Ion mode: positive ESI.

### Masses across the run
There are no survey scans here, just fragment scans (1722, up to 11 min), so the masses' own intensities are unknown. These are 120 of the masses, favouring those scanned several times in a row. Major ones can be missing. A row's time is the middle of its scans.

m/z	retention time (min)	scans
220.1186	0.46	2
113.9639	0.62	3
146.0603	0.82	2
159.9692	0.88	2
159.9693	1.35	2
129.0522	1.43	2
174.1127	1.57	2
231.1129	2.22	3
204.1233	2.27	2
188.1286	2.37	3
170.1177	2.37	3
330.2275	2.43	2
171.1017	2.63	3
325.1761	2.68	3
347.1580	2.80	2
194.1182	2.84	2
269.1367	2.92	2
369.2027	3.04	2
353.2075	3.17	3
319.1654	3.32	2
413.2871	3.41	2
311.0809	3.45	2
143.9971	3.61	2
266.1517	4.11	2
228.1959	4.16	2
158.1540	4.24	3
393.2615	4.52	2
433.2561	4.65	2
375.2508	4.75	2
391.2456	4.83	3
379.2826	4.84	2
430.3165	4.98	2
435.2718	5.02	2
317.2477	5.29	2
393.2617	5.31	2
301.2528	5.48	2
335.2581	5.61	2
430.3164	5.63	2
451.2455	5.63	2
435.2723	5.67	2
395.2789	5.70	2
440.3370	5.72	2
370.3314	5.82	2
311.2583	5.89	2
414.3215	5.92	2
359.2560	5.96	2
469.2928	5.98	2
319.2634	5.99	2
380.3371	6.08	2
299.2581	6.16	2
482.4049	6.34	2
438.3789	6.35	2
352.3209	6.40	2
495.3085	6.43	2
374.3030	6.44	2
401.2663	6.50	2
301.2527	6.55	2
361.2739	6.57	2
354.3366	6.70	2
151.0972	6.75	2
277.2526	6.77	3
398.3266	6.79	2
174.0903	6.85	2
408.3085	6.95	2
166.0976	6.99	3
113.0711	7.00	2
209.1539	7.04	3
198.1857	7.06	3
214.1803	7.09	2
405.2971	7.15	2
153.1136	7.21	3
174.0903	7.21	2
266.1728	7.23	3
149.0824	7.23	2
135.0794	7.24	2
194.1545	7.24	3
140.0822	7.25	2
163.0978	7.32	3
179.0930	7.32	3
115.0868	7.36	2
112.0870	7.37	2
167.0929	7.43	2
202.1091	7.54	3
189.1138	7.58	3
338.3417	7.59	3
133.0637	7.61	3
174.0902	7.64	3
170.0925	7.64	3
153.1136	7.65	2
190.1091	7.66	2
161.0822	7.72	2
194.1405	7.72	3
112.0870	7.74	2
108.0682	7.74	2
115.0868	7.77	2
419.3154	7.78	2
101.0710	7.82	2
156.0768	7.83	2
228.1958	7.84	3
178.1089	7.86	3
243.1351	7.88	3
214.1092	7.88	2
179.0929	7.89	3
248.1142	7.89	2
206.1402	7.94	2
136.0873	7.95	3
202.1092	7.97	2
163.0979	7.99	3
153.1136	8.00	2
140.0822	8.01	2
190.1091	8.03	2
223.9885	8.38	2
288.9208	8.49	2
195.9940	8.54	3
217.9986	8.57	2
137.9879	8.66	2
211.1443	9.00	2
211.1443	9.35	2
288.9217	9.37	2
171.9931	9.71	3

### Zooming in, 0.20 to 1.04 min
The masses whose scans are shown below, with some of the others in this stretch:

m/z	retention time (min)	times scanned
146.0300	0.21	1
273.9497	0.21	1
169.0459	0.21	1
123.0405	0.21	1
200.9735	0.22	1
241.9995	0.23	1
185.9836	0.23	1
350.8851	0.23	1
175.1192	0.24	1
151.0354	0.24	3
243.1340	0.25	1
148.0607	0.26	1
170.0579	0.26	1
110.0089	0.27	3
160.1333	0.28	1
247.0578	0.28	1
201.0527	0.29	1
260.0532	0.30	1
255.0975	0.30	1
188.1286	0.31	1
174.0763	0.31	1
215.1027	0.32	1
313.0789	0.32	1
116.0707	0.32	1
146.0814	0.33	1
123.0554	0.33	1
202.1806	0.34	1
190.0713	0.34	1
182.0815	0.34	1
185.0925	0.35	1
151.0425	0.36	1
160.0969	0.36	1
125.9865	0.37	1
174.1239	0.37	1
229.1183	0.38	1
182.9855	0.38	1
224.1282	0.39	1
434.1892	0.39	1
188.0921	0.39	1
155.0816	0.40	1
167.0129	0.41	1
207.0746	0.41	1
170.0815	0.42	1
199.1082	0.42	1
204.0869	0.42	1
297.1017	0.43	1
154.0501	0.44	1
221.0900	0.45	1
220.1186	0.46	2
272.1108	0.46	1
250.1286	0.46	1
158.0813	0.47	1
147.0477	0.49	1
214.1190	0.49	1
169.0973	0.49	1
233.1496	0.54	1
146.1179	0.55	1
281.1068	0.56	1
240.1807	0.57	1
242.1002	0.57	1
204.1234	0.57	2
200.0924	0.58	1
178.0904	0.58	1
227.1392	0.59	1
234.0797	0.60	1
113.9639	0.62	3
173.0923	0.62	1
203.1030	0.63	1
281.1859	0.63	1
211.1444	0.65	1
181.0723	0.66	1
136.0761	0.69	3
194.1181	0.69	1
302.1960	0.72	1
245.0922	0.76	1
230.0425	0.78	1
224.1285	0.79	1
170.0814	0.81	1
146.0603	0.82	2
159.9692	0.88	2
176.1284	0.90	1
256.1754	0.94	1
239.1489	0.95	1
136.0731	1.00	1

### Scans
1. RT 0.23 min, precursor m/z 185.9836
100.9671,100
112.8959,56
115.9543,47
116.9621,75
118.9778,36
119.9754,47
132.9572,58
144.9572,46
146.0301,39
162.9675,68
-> Likely inorganic or metal-containing ion. Estimated probability 0.80.

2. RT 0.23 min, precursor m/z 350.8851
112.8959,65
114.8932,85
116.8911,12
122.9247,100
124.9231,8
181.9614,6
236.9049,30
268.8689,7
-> Likely inorganic or metal-containing ion. Estimated probability 0.80.

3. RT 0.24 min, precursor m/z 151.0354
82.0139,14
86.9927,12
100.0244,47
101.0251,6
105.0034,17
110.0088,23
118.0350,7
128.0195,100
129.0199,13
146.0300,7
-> Likely magnesium adduct ion: MgC5H7N2O2+. Estimated probability 0.79.

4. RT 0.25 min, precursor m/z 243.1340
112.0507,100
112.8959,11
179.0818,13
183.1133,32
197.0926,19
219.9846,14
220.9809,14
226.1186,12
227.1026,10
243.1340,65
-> Ion formula probably C11H19N2O4+. A better scan would help confirm this.

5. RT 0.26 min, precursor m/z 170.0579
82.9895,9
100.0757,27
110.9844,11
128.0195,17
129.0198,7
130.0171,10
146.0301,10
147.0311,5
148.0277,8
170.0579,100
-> Ion formula probably C6H13KNO2+. This ion alone may not settle the call.

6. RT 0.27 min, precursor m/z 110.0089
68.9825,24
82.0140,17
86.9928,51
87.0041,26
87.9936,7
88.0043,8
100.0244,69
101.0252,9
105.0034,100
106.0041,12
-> Likely magnesium adduct ion: MgC3H4NO2+. Estimated probability 0.96.

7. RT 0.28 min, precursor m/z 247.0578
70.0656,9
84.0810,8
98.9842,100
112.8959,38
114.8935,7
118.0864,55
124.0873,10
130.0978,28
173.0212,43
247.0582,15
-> C6H16O8P+; most likely C6H15O8P as [M+H]+. No structure assigned. Estimated probability 0.75.
Fragment ions: m/z 98.9842 H4O4P+; m/z 173.0212 C3H10O6P+; m/z 247.0582 precursor
Chance of each structure for C6H15O8P [M+H]+: glycero-3-phospho-(1'-glycerol), O=P(O)(OCC(O)CO)OCC(O)CO (38%); O=P(O)(OCC(O)CO)OC(CO)CO (7%); bis(1,3-dihydroxypropan-2-yl) hydrogen phosphate, O=P(O)(OC(CO)CO)OC(CO)CO (4%); none of these (51%)

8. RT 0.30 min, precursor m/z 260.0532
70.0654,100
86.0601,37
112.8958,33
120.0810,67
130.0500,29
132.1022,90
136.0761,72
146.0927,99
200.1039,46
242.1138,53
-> Fragments with one fitting formula: 136.0761 C8H10NO+, 130.0500 C5H8NO3+, 120.0810 C8H10N+, 86.0601 C4H8NO+, 70.0654 C4H8N+. Formula: undetermined. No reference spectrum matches.

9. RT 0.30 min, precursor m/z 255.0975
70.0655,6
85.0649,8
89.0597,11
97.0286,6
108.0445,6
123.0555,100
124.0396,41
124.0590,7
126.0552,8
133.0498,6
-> [M]+ of C11H15N2O5, probably Nicotinamide riboside, NC(=O)c1ccc[n+](C2OC(CO)C(O)C2O)c1. Estimated probability 0.77.
Fragment ions: m/z 70.0655 C4H8N+; m/z 85.0649 C5H9O+; m/z 89.0597 C4H9O2+; m/z 97.0286 C5H5O2+; m/z 108.0445 C6H6NO+; m/z 123.0555 C6H7N2O+; m/z 124.0396 C6H6NO2+; m/z 126.0552 C6H8NO2+; m/z 133.0498 C5H9O4+
Chance of each structure: Nicotinamide riboside, NC(=O)c1ccc[n+](C2OC(CO)C(O)C2O)c1 as [M]+ (77%); NC(=O)c1ccc[n+](C2(CO)OCC(O)C2O)c1 as [M]+ (10%); O=C(NC1OC(CO)C(O)C1O)c1ccccn1 as [M+H]+ (5%); none of these (8%)

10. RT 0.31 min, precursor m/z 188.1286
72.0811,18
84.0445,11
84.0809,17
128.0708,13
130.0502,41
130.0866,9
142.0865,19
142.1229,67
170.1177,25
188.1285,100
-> C9H18NO3+; most likely C9H17NO3 as [M+H]+. No structure assigned. Estimated probability 0.84.
Fragment ions: m/z 72.0811 C4H10N+; m/z 84.0445 C4H6NO+; m/z 84.0809 C5H10N+; m/z 128.0708 C6H10NO2+; m/z 130.0502 C5H8NO3+; m/z 130.0866 C6H12NO2+; m/z 142.0865 C7H12NO2+; m/z 142.1229 C8H16NO+; m/z 170.1177 C9H16NO2+; m/z 188.1285 precursor

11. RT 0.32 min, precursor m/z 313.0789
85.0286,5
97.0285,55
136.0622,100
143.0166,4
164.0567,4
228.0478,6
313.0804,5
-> Fragments with one fitting formula: 136.0622 C5H6N5+, 97.0285 C5H5O2+. Formula: undetermined. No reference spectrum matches.

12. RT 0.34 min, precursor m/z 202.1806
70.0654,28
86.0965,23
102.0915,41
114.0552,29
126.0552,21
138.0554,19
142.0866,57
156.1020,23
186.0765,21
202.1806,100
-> Ion formula probably C11H24NO2+.

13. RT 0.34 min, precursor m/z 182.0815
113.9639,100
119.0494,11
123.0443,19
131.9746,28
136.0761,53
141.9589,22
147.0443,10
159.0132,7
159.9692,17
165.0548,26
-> The ion is C9H12NO3+. Much of the strong signal is not assigned to this ion.

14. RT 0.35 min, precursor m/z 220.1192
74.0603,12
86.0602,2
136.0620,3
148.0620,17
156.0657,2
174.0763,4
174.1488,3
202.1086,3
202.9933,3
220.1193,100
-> Ion formula probably C10H14N5O+. Estimated probability 0.86.
Fragment ions: m/z 74.0603 C3H8NO+; m/z 86.0602 C4H8NO+; m/z 136.0620 C5H6N5+; m/z 148.0620 C6H6N5+; m/z 202.1086 C10H12N5+; m/z 220.1193 precursor
Chance of each structure for C10H13N5O [M+H]+: Zeatin, CC(=CCNc1nc[nH]c2ncnc1-2)CO (35%); none of these (65%)

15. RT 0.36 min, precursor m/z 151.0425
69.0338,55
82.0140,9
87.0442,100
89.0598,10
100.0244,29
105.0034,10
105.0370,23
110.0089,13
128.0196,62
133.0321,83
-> C5H11O3S+; most likely C5H10O3S as [M+H]+. No structure assigned. Estimated probability 0.74.
Fragment ions: m/z 69.0338 C4H5O+; m/z 87.0442 C4H7O2+; m/z 89.0598 C4H9O2+; m/z 105.0370 C4H9OS+; m/z 133.0321 C5H9O2S+

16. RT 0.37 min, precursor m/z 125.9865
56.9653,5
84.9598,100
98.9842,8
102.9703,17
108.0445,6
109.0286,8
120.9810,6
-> Likely calcium adduct ion: CaC3H4NO2+. Estimated probability 0.65.

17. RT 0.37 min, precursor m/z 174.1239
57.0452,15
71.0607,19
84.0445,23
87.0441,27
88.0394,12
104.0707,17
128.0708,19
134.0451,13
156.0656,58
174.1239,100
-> C7H16N3O2+; most likely C7H15N3O2 as [M+H]+. No structure assigned. Estimated probability 0.89.
Fragment ions: m/z 57.0452 C2H5N2+; m/z 71.0607 C3H7N2+; m/z 84.0445 C4H6NO+; m/z 87.0441 C4H7O2+; m/z 88.0394 C3H6NO2+; m/z 104.0707 C4H10NO2+; m/z 128.0708 C6H10NO2+; m/z 174.1239 precursor
Chance of each structure for C7H15N3O2 [M+H]+: CN=C(NC)NCCCC(=O)O (in silico) (22%); none of these (78%)

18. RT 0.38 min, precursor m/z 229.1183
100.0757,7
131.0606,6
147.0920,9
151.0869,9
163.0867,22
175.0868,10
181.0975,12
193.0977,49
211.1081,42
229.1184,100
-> C10H17N2O4+; most likely C10H16N2O4 as [M+H]+. No structure assigned. Estimated probability 0.95.
Fragment ions: m/z 100.0757 C5H10NO+; m/z 131.0606 C8H7N2+; m/z 147.0920 C9H11N2+; m/z 151.0869 C8H11N2O+; m/z 163.0867 C9H11N2O+; m/z 175.0868 C10H11N2O+; m/z 181.0975 C9H13N2O2+; m/z 193.0977 C10H13N2O2+; m/z 211.1081 C10H15N2O3+; m/z 229.1184 precursor

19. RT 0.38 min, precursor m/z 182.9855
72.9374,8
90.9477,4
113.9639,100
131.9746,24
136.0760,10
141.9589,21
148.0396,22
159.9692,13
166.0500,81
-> Likely iron adduct ion: FeC5H7N2O2+. A better scan would help confirm this. Estimated probability 0.76.

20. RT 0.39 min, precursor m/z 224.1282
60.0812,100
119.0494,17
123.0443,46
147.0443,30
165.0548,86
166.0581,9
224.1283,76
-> [M]+ of C12H18NO3, probably tyrosine betaine, C[N+](C)(C)C(Cc1ccc(O)cc1)C(=O)O. Estimated probability 0.74.
Fragment ions: m/z 60.0812 C3H10N+ protonated trimethylamine; m/z 119.0494 C8H7O+; m/z 123.0443 C7H7O2+; m/z 147.0443 C9H7O2+; m/z 165.0548 C9H9O3+; m/z 224.1283 precursor
Chance of each structure for C12H18NO3 [M]+: tyrosine betaine, C[N+](C)(C)C(Cc1ccc(O)cc1)C(=O)O (74%); none of these (26%)

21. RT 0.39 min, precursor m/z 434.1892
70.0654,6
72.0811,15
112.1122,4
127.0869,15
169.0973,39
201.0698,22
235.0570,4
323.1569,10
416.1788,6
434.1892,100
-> C17H32N5O4S2+; most likely C17H31N5O4S2 as [M+H]+. No structure assigned. Estimated probability 0.87. Likely class: Carboxylic acids and derivatives.
Fragment ions: m/z 70.0654 C4H8N+; m/z 72.0811 C4H10N+; m/z 112.1122 C7H14N+; m/z 127.0869 C6H11N2O+; m/z 169.0973 C8H13N2O2+; m/z 323.1569 C12H27N4O2S2+; m/z 416.1788 C17H30N5O3S2+; m/z 434.1892 precursor

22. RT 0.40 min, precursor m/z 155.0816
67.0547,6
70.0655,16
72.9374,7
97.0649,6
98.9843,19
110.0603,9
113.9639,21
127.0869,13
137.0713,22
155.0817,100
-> The ion is C7H11N2O2+. A better scan would help confirm this. Estimated probability 0.97.
Fragment ions: m/z 67.0547 C5H7+; m/z 70.0655 C4H8N+; m/z 97.0649 C6H9O+; m/z 110.0603 C6H8NO+; m/z 127.0869 C6H11N2O+; m/z 137.0713 C7H9N2O+; m/z 155.0817 precursor

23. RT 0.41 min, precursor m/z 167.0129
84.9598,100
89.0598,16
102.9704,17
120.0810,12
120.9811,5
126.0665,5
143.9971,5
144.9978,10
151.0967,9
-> Likely inorganic or metal-containing ion. Estimated probability 0.80.

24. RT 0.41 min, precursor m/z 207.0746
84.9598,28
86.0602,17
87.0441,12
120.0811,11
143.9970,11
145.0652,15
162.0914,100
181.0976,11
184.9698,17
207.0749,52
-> Ion formula probably C8H12N2NaO3+. This ion alone may not settle the call. Much of the strong signal is not assigned to this ion.

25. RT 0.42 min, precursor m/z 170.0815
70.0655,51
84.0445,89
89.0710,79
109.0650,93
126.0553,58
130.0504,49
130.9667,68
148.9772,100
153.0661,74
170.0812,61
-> Ion formula probably C8H12NO3+. Estimated probability 0.64.
Fragment ions: m/z 70.0655 C4H8N+; m/z 84.0445 C4H6NO+; m/z 109.0650 C7H9O+; m/z 126.0553 C6H8NO2+; m/z 130.0504 C5H8NO3+; m/z 170.0812 precursor

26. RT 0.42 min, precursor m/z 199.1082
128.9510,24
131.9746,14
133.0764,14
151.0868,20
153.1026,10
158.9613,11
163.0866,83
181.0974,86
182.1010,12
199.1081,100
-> C9H15N2O3+; most likely C9H14N2O3 as [M+H]+. No structure assigned. Estimated probability 0.76.
Fragment ions: m/z 133.0764 C8H9N2+; m/z 151.0868 C8H11N2O+; m/z 153.1026 C8H13N2O+; m/z 163.0866 C9H11N2O+; m/z 181.0974 C9H13N2O2+; m/z 199.1081 precursor
Chance of each structure for C9H14N2O3 [M+H]+: 2-Methyl-3-(2',3',4'-trihydroxybutyl)pyrazine, Cc1nccnc1CC(O)C(O)CO (6%); OCCc1cnc(CCO)c(CO)n1 (in silico) (5%); none of these (89%)

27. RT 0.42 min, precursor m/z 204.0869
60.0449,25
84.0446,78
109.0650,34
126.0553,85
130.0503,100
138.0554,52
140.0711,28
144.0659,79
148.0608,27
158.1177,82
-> The ion is C8H14NO5+. Estimated probability 1.00.
Fragment ions: m/z 60.0449 C2H6NO+; m/z 84.0446 C4H6NO+; m/z 109.0650 C7H9O+; m/z 126.0553 C6H8NO2+; m/z 130.0503 C5H8NO3+; m/z 138.0554 C7H8NO2+; m/z 140.0711 C7H10NO2+; m/z 144.0659 C6H10NO3+; m/z 148.0608 C5H10NO4+

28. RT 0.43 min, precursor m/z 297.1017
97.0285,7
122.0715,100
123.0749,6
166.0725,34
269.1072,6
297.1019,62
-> Fragments with one fitting formula: 122.0715 C6H8N3+, 97.0285 C5H5O2+. Formula: undetermined. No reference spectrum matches.

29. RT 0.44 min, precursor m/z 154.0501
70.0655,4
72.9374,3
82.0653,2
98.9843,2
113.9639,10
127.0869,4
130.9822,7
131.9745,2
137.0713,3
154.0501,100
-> Ion formula probably C7H8NO3+. A better scan would help confirm this.

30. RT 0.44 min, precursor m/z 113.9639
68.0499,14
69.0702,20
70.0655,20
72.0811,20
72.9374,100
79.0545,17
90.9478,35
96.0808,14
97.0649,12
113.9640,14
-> Likely iron adduct ion: FeC2H4NO+. Estimated probability 0.97.

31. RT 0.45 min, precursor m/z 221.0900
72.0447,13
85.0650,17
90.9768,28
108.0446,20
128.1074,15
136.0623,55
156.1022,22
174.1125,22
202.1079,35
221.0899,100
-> Elutes with scan 26, and together they fit one molecule, C9H14N2O3, as [M+H]+ there and [M+Na]+ here. So this ion is probably C9H14N2NaO3+.

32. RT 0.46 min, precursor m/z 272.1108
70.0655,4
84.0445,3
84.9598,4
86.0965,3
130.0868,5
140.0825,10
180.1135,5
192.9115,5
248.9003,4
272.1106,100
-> Ion formula probably C10H19NNaO6+. This ion alone may not settle the call.

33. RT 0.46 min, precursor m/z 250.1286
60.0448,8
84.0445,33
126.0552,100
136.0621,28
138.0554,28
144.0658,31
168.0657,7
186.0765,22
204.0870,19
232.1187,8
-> [M+H]+ of C10H19NO6; best candidate, uncertain: CCOC1OC(CO)C(O)C(O)C1NC(C)=O. Estimated probability 0.70.
Fragment ions: m/z 60.0448 C2H6NO+; m/z 84.0445 C4H6NO+; m/z 126.0552 C6H8NO2+; m/z 138.0554 C7H8NO2+; m/z 144.0658 C6H10NO3+; m/z 168.0657 C8H10NO3+; m/z 186.0765 C8H12NO4+; m/z 204.0870 C8H14NO5+; m/z 232.1187 C10H18NO5+
Chance of each structure for C10H19NO6 [M+H]+: CCOC1OC(CO)C(O)C(O)C1NC(C)=O (70%); none of these (30%)

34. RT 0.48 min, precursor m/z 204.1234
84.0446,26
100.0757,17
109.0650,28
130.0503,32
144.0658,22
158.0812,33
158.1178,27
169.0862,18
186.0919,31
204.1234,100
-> The ion is C9H18NO4+. Estimated probability 0.99.
Fragment ions: m/z 84.0446 C4H6NO+; m/z 100.0757 C5H10NO+; m/z 109.0650 C7H9O+; m/z 130.0503 C5H8NO3+; m/z 144.0658 C6H10NO3+; m/z 158.0812 C7H12NO3+; m/z 158.1178 C8H16NO2+; m/z 169.0862 C9H13O3+; m/z 204.1234 precursor

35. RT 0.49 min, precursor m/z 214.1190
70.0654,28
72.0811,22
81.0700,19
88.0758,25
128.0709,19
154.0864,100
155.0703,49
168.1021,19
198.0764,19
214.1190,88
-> Ion formula probably C9H16N3O3+. Estimated probability 0.83.
Fragment ions: m/z 70.0654 C4H8N+; m/z 72.0811 C4H10N+; m/z 81.0700 C6H9+; m/z 88.0758 C4H10NO+; m/z 128.0709 C6H10NO2+; m/z 154.0864 C8H12NO2+; m/z 155.0703 C8H11O3+; m/z 214.1190 precursor

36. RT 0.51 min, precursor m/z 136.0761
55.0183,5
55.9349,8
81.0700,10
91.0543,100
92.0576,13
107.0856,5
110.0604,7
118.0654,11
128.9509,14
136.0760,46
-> The ion is C8H10NO+. Estimated probability 1.00.
Fragment ions: m/z 55.0183 C3H3O+; m/z 81.0700 C6H9+; m/z 91.0543 C7H7+; m/z 110.0604 C6H8NO+; m/z 118.0654 C8H8N+; m/z 136.0760 precursor

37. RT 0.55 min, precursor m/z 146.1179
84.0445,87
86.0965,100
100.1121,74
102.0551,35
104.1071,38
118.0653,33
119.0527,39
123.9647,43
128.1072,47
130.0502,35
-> The ion is C7H16NO2+. Estimated probability 1.00.
Fragment ions: m/z 84.0445 C4H6NO+; m/z 86.0965 C5H12N+; m/z 100.1121 C6H14N+; m/z 102.0551 C4H8NO2+; m/z 104.1071 C5H14NO+; m/z 128.1072 C7H14NO+

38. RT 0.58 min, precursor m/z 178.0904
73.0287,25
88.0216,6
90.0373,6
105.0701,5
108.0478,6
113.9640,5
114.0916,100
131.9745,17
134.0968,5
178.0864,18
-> Ion formula probably C7H16NO2S+. This spectrum alone may not be enough to confirm it. Estimated probability 0.69.
Fragment ions: m/z 73.0287 C3H5O2+; m/z 88.0216 C3H6NS+; m/z 90.0373 C3H8NS+; m/z 108.0478 C3H10NOS+; m/z 114.0916 C6H12NO+

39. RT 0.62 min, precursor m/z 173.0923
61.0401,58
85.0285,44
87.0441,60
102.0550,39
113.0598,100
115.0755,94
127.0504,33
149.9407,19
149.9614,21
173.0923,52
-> Ion formula probably C7H13N2O3+. This ion alone may not settle the call. Estimated probability 0.83.
Fragment ions: m/z 85.0285 C4H5O2+; m/z 87.0441 C4H7O2+; m/z 102.0550 C4H8NO2+; m/z 113.0598 C6H9O2+; m/z 115.0755 C6H11O2+; m/z 127.0504 C5H7N2O2+; m/z 173.0923 precursor

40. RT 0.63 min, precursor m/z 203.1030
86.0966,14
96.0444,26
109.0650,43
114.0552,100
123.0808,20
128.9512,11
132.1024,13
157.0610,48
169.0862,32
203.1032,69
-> Ion formula probably C8H15N2O4+. Estimated probability 0.59.
Fragment ions: m/z 86.0966 C5H12N+; m/z 96.0444 C5H6NO+; m/z 109.0650 C7H9O+; m/z 114.0552 C5H8NO2+; m/z 132.1024 C6H14NO2+; m/z 157.0610 C6H9N2O3+; m/z 203.1032 precursor

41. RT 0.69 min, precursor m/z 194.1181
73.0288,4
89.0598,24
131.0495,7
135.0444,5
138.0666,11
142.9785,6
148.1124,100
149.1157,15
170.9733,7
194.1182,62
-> C11H16NO2+; most likely C11H15NO2 as [M+H]+. No structure assigned. Estimated probability 0.97.
Fragment ions: m/z 73.0288 C3H5O2+; m/z 131.0495 C9H7O+; m/z 135.0444 C8H7O2+; m/z 148.1124 C10H14N+; m/z 194.1182 precursor
Chance of each structure for C11H15NO2 [M+H]+: N,N-Dimethyl-phenylalanine, CN(C)C(Cc1ccccc1)C(=O)O (27%); none of these (73%)

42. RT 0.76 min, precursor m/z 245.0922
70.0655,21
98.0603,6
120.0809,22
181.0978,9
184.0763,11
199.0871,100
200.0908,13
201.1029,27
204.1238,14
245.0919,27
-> C13H13N2O3+; most likely C13H12N2O3 as [M+H]+. No structure assigned. Estimated probability 0.71.
Fragment ions: m/z 70.0655 C4H8N+; m/z 98.0603 C5H8NO+; m/z 120.0809 C8H10N+; m/z 184.0763 C12H10NO+; m/z 199.0871 C12H11N2O+; m/z 201.1029 C12H13N2O+; m/z 245.0919 precursor
Chance of each structure for C13H12N2O3 [M+H]+: Brunnein a, CC1=NC(C(=O)O)Cc2c1[nH]c1cc(O)ccc21 (8%); O=C1OC2(C(=O)Nc3ccccc32)N2CCCC12 (5%); Harmalinic acid, COc1ccc2c3c([nH]c2c1)C(C(=O)O)=NCC3 (5%); CC1=NC(C(=O)O)Cc2c[nH]c3c(O)ccc1c23 (3%); none of these (79%)

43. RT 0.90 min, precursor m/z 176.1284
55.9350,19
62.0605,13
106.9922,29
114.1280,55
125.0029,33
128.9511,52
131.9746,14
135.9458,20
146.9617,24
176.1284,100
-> Ion formula probably C8H18NO3+. Much of the strong signal is not assigned to this ion.

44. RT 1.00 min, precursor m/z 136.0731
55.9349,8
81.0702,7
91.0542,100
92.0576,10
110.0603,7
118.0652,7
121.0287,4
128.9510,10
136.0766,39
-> The ion is C8H10NO+. Estimated probability 0.92.
Fragment ions: m/z 81.0702 C6H9+; m/z 91.0542 C7H7+; m/z 110.0603 C6H8NO+; m/z 118.0652 C8H8N+; m/z 136.0766 precursor

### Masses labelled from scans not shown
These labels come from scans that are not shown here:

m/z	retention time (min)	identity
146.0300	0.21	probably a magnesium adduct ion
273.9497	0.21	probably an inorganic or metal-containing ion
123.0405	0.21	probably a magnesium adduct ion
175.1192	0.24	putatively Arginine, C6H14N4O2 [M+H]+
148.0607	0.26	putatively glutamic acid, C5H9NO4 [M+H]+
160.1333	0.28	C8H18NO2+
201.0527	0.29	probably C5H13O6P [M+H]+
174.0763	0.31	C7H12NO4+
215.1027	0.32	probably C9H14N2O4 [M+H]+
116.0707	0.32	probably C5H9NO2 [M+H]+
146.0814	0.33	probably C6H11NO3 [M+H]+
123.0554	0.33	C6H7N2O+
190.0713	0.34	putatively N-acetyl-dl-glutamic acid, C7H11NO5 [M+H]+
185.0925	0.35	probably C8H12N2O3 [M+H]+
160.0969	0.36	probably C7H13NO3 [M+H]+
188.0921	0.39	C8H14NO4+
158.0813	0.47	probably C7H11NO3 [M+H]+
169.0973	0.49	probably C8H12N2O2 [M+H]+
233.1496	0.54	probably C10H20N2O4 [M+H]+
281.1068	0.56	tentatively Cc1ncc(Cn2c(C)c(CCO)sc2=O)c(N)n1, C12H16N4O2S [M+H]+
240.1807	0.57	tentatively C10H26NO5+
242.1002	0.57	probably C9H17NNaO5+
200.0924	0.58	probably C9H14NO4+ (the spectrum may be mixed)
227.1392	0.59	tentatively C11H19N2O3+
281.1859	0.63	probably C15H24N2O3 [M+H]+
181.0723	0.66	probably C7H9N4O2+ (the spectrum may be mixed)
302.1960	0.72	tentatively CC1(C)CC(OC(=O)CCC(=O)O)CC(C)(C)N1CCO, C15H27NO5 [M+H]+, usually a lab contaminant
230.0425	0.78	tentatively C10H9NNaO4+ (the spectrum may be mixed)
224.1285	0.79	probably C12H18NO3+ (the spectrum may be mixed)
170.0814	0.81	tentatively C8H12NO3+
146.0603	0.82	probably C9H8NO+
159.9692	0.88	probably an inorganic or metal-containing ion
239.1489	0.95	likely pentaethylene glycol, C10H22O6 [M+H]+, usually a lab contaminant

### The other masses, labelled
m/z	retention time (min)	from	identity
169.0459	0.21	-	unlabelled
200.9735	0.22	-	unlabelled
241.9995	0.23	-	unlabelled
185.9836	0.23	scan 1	probably an inorganic or metal-containing ion
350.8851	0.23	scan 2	probably an inorganic or metal-containing ion
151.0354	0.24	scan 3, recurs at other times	probably a magnesium adduct ion (perhaps background, or a peak's tail)
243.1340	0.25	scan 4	tentatively C11H19N2O4+
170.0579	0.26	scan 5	tentatively C6H13KNO2+
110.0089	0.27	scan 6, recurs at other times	probably a magnesium adduct ion (perhaps background, or a peak's tail)
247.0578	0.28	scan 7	probably C6H15O8P [M+H]+
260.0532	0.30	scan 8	unlabelled
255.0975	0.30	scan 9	likely Nicotinamide riboside, C11H15N2O5 [M]+
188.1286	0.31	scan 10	probably C9H17NO3 [M+H]+
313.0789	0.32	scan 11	unlabelled
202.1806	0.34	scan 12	tentatively C11H24NO2+
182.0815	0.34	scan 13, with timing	probably [M+H-NH3]+ of the molecule that gives 199.1082 (C9H14N2O3)
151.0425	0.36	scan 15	probably C5H10O3S [M+H]+
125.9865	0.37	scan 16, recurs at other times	probably a calcium adduct ion (perhaps background, or a peak's tail)
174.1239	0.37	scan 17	probably C7H15N3O2 [M+H]+
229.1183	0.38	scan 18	probably C10H16N2O4 [M+H]+
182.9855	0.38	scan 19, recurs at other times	probably an iron adduct ion (perhaps background, or a peak's tail)
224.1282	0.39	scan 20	likely tyrosine betaine, C12H18NO3 [M]+
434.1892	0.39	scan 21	probably C17H31N5O4S2 [M+H]+
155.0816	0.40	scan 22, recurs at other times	probably C7H11N2O2+ (perhaps background, or a peak's tail)
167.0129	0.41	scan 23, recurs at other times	probably an inorganic or metal-containing ion (perhaps background, or a peak's tail)
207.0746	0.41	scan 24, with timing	probably [M+Na]+ of the molecule that gives 185.0925 (C8H12N2O3)
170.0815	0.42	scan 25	tentatively C8H12NO3+
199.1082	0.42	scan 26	probably C9H14N2O3 [M+H]+
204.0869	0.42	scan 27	C8H14NO5+
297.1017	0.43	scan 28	unlabelled
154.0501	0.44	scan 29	tentatively C7H8NO3+
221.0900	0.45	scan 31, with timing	probably [M+Na]+ of the molecule that gives 199.1082 (C9H14N2O3)
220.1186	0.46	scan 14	tentatively C10H14N5O+
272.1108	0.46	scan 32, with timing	probably [M+Na]+ of the molecule that gives 250.1286 (tentatively CCOC1OC(CO)C(O)C(O)C1NC(C)=O)
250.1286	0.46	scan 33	tentatively CCOC1OC(CO)C(O)C(O)C1NC(C)=O, C10H19NO6 [M+H]+
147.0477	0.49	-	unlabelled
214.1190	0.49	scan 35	tentatively C9H16N3O3+
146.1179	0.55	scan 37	C7H16NO2+
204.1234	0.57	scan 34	C9H18NO4+
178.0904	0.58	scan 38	tentatively C7H16NO2S+
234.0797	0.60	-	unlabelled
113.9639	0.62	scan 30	probably an iron adduct ion
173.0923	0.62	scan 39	tentatively C7H13N2O3+
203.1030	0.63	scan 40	tentatively C8H15N2O4+
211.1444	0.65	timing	probably [M+NH4]+ of the molecule that gives 194.1181 (C11H15NO2)
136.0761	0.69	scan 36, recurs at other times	C8H10NO+ (perhaps background, or a peak's tail)
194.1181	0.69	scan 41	probably C11H15NO2 [M+H]+
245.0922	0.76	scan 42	probably C13H12N2O3 [M+H]+
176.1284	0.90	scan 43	tentatively C8H18NO3+ (the spectrum may be mixed)
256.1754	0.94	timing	probably [M+NH4]+ of the molecule that gives 239.1489 (likely pentaethylene glycol), usually a lab contaminant
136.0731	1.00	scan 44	C8H10NO+

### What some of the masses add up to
- At 0.35 min, 2 masses probably come from one molecule, C8H12N2O3: 185.0925 [M+H]+ and 207.0746 [M+Na]+.
- At 0.42 min, 3 masses probably come from one molecule, C9H14N2O3: 199.1082 [M+H]+, 221.0900 [M+Na]+ and 182.0815 [M+H-NH3]+.
- At 0.46 min, 2 masses probably come from one molecule, tentatively CCOC1OC(CO)C(O)C(O)C1NC(C)=O (C10H19NO6): 250.1286 [M+H]+ and 272.1108 [M+Na]+.
- At 0.69 min, 2 masses probably come from one molecule, C11H15NO2: 194.1181 [M+H]+ and 211.1444 [M+NH4]+.
- At 0.95 min, 2 masses probably come from one molecule, likely pentaethylene glycol (C10H22O6), usually a lab contaminant: 239.1489 [M+H]+ and 256.1754 [M+NH4]+.